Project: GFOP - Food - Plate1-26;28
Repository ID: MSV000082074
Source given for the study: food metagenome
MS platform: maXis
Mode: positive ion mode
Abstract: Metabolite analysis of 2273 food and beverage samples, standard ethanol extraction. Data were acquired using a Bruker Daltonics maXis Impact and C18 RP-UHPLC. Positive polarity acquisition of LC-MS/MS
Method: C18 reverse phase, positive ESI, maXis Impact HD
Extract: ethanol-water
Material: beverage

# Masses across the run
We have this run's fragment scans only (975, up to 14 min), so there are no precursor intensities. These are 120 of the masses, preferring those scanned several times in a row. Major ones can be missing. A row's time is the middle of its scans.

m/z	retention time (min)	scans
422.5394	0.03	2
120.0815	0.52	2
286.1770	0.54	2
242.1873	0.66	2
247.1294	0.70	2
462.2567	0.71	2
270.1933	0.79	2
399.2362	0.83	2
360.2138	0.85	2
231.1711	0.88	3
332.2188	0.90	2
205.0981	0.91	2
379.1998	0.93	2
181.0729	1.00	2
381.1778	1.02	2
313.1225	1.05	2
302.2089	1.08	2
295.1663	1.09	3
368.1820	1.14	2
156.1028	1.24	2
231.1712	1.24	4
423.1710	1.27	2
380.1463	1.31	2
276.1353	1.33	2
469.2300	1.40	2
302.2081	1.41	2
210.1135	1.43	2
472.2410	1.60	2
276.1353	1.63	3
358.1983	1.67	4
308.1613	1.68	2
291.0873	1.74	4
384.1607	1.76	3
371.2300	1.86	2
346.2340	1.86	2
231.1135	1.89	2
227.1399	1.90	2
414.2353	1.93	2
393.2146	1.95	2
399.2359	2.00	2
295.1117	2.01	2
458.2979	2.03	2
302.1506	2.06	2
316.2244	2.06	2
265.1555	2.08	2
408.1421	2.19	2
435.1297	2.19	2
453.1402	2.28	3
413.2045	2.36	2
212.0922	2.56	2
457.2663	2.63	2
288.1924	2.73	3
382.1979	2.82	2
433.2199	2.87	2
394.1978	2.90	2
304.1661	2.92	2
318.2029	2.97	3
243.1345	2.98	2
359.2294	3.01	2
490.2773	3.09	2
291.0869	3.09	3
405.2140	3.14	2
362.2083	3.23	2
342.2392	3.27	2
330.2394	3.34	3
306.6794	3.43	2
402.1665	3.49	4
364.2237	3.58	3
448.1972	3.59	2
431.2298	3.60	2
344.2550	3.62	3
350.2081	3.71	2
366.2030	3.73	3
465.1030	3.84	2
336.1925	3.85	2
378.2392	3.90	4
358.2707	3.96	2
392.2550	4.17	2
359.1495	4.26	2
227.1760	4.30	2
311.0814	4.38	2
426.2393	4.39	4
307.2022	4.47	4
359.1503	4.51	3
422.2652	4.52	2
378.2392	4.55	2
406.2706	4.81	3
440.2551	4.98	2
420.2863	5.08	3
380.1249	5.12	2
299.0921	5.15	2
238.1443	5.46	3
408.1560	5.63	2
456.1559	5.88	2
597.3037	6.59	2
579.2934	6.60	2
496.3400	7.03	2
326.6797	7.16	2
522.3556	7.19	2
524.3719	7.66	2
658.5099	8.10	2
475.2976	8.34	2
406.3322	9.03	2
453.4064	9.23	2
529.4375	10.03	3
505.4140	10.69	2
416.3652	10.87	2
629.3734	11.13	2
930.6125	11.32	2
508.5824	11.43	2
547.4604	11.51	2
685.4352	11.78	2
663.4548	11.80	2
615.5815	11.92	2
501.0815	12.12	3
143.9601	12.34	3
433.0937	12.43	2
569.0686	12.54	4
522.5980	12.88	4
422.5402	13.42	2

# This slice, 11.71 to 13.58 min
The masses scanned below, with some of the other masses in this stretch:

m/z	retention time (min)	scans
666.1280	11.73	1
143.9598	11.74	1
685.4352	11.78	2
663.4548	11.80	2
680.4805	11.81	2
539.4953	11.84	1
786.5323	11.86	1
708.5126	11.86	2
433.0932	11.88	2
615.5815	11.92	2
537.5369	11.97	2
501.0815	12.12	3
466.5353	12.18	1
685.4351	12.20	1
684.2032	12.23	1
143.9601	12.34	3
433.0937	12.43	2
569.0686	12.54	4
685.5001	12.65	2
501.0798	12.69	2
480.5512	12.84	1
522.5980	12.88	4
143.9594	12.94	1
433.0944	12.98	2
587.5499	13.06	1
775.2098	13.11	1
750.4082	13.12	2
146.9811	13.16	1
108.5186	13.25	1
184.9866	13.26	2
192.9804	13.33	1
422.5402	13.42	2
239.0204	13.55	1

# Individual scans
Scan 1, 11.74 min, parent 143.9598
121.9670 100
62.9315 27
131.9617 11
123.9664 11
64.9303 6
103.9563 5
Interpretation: Likely inorganic or metal-containing ion. (p = 0.80)

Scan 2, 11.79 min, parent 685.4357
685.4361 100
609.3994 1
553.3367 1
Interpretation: Best ion formula, uncertain: C42H63NaO4P+. This ion alone may not settle the call.

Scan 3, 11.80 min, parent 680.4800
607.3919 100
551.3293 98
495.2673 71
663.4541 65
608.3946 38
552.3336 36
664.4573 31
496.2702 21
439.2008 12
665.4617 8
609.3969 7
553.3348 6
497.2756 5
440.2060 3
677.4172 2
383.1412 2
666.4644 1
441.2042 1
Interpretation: Tentatively Tris(2,4-di-tert-butylphenyl)phosphate, CC(C)(C)c1ccc(OP(=O)(Oc2ccc(C(C)(C)C)cc2C(C)(C)C)Oc2ccc(C(C)(C)C)cc2C(C)(C)C)c(C(C)(C)C)c1 (C42H63O4P, [M+NH4]+). (p = 0.69). Class: Organic phosphoric acids and derivatives.
Fragment ions:
- 495.2673 C30H40O4P+
- 551.3293 C34H48O4P+
- 607.3919 C38H56O4P+
- 663.4541 C42H64O4P+
Possible structures for C42H63O4P [M+NH4]+ (probability):
- 0.69 Tris(2,4-di-tert-butylphenyl)phosphate, CC(C)(C)c1ccc(OP(=O)(Oc2ccc(C(C)(C)C)cc2C(C)(C)C)Oc2ccc(C(C)(C)C)cc2C(C)(C)C)c(C(C)(C)C)c1
- 0.04 tris(3,5-ditert-butylphenyl) phosphate, CC(C)(C)c1cc(OP(=O)(Oc2cc(C(C)(C)C)cc(C(C)(C)C)c2)Oc2cc(C(C)(C)C)cc(C(C)(C)C)c2)cc(C(C)(C)C)c1
- 0.27 something else

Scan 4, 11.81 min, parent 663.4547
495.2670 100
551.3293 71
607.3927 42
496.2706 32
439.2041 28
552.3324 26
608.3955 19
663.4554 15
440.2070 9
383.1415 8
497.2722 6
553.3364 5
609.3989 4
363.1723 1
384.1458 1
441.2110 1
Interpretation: Comes out with scan 3, and the two masses fit one molecule, C42H63O4P, as [M+NH4]+ there and [M+H]+ here. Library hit: Tris(2,4-di-tert-butylphenyl)phosphate; C42H63O4P; [M+H]+; CC(C)(C)c1ccc(OP(=O)(Oc2ccc(C(C)(C)C)cc2C(C)(C)C)Oc2ccc(C(C)(C)C)cc2C(C)(C)C)c(C(C)(C)C)c1.
Fragment ions:
- 383.1415 C22H24O4P+
- 439.2041 C26H32O4P+
- 495.2670 C30H40O4P+
- 551.3293 C34H48O4P+
- 607.3927 C38H56O4P+
- 663.4554 precursor

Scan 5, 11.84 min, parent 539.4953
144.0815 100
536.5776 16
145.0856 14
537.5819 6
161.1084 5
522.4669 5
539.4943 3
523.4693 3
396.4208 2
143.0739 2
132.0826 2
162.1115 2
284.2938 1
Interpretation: Level 2: N-Cerotoyltryptamine | C36H62N2O | [M+H]+ | CCCCCCCCCCCCCCCCCCCCCCCCCC(=O)NCCc1c[nH]c2ccccc12 Branching and double-bond position are not determined by this spectrum. Class: Indoles and derivatives.
Fragment ions:
- 144.0815 C10H10N+
- 161.1084 C10H13N2+
- 396.4208 C26H54NO+
- 522.4669 C36H60NO+
- 539.4943 precursor

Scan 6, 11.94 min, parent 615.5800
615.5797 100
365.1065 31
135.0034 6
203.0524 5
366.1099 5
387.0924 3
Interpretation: The ion is C38H76N2NaO2+. This ion alone may not settle the call.

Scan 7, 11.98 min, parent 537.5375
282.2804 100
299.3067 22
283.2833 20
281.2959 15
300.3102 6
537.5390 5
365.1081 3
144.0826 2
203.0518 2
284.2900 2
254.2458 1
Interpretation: Tentatively N-[2-(hexadecanoylamino)ethyl]hexadecanamide, CCCCCCCCCCCCCCCC(=O)NCCNC(=O)CCCCCCCCCCCCCCC or a related isomer (C34H68N2O2, [M+H]+). (p = 0.68). Class: Fatty Acyls.
Fragment ions:
- 281.2959 C18H37N2+
- 282.2804 C18H36NO+
- 299.3067 C18H39N2O+
- 537.5390 precursor

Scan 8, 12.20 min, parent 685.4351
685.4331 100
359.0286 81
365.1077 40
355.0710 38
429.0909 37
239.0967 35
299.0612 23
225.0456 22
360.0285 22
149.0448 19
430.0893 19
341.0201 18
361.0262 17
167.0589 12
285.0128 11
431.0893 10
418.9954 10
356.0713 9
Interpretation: Likely siloxane background ion. (p = 0.95)

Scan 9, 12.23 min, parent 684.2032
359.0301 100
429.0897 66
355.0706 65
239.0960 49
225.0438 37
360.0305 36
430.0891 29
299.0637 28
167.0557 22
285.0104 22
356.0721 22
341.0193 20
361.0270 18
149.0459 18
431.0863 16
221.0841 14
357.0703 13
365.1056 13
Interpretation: Likely siloxane background ion. This scan alone may not settle the call. (p = 0.93)

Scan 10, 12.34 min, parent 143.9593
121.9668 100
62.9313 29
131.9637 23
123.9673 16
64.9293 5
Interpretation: Likely inorganic or metal-containing ion. (p = 0.80)

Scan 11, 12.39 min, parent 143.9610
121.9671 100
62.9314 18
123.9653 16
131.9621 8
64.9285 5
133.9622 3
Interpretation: Likely inorganic or metal-containing ion. (p = 0.80)

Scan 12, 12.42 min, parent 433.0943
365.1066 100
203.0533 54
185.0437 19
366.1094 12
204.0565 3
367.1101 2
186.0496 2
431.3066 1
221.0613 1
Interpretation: Tentative formulas, best first: C19H22NaO8S+, score 0.19. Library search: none.

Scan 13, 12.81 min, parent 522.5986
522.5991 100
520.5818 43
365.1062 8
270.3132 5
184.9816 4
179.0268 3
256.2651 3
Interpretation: The ion is C36H76N+.

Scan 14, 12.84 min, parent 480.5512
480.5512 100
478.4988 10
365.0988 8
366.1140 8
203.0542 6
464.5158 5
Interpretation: Best ion formula, uncertain: C33H70N+. This scan alone may not settle the call.

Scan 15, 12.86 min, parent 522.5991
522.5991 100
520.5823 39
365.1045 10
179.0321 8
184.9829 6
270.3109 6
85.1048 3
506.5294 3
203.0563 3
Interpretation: Best ion formula, uncertain: C36H76N+. This scan alone may not settle the call.

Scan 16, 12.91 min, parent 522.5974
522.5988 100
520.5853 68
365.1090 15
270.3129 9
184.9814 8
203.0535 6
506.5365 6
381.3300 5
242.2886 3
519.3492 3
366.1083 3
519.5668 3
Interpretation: Best ion formula, uncertain: C36H76N+. This scan alone may not settle the call.

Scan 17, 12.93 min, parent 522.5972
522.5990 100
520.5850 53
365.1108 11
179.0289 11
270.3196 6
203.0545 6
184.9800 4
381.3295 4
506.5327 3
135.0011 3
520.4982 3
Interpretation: Best ion formula, uncertain: C36H76N+.

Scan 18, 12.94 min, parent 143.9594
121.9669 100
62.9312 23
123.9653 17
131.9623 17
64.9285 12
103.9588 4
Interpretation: Likely inorganic or metal-containing ion. (p = 0.80)

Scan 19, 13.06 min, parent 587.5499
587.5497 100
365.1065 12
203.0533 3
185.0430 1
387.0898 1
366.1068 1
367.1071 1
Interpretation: The ion is C36H72N2NaO2+. This ion alone may not settle the call.

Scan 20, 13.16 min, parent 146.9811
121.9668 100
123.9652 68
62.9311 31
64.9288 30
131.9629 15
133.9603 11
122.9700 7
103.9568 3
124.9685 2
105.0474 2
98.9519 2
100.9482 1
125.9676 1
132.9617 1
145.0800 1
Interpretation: Likely inorganic or metal-containing ion. (p = 0.80)

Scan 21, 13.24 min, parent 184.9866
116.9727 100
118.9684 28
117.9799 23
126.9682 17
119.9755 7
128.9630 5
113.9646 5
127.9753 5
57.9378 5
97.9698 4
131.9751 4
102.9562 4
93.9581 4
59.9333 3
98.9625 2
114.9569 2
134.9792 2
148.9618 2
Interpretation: Likely inorganic or metal-containing ion. (p = 0.80)

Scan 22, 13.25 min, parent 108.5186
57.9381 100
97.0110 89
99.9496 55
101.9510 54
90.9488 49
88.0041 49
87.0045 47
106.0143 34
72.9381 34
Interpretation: Likely inorganic or metal-containing ion. This scan alone may not settle the call. (p = 0.71)

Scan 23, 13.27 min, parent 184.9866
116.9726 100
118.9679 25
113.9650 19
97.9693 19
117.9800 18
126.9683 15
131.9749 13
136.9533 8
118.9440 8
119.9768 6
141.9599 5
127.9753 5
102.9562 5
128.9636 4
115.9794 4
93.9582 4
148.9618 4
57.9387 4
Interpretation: Likely inorganic or metal-containing ion. (p = 0.80)

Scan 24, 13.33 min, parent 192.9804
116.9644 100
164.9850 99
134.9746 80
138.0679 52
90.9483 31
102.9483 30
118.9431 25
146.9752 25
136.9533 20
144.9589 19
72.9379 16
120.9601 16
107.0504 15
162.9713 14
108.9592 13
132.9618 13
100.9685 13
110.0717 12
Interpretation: Likely inorganic or metal-containing ion. (p = 0.80)

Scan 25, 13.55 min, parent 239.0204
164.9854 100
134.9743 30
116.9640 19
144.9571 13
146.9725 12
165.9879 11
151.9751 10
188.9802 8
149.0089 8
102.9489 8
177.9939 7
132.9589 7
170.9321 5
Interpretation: Likely inorganic or metal-containing ion. (p = 0.80)

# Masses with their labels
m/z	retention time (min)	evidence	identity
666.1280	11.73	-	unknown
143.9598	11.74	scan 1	probably an inorganic or metal-containing ion
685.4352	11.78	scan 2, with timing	probably [M+Na]+ of the molecule that gives 663.4548 (putatively Tris(2,4-di-tert-butylphenyl)phosphate), usually a lab contaminant
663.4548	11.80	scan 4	putatively Tris(2,4-di-tert-butylphenyl)phosphate, C42H63O4P [M+H]+, usually a lab contaminant
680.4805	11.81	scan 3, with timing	probably [M+NH4]+ of the molecule that gives 663.4548 (putatively Tris(2,4-di-tert-butylphenyl)phosphate), usually a lab contaminant
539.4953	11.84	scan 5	putatively N-Cerotoyltryptamine or an isomer, C36H62N2O [M+H]+
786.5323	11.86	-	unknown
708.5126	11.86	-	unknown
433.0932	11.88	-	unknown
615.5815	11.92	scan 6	probably C38H76N2NaO2+
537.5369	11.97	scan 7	tentatively N-[2-(hexadecanoylamino)ethyl]hexadecanamide or an isomer, C34H68N2O2 [M+H]+, usually a lab contaminant
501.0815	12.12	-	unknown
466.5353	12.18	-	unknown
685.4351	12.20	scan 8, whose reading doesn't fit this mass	unknown
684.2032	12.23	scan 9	probably a siloxane background ion
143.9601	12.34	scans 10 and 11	probably an inorganic or metal-containing ion
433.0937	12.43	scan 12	unknown
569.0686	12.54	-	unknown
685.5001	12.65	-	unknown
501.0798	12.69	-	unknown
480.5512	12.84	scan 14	tentatively C33H70N+
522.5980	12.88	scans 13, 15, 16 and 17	probably C36H76N+
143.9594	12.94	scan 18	probably an inorganic or metal-containing ion
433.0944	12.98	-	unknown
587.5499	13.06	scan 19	probably C36H72N2NaO2+
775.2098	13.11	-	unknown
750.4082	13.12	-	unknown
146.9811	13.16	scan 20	probably an inorganic or metal-containing ion
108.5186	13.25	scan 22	probably an inorganic or metal-containing ion
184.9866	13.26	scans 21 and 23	probably an inorganic or metal-containing ion
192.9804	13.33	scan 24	probably an inorganic or metal-containing ion
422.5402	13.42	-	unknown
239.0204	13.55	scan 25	probably an inorganic or metal-containing ion

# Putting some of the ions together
- At 11.80 min, 3 masses probably come from one molecule, putatively Tris(2,4-di-tert-butylphenyl)phosphate (C42H63O4P), usually a lab contaminant: 663.4548 [M+H]+, 685.4352 [M+Na]+ and 680.4805 [M+NH4]+.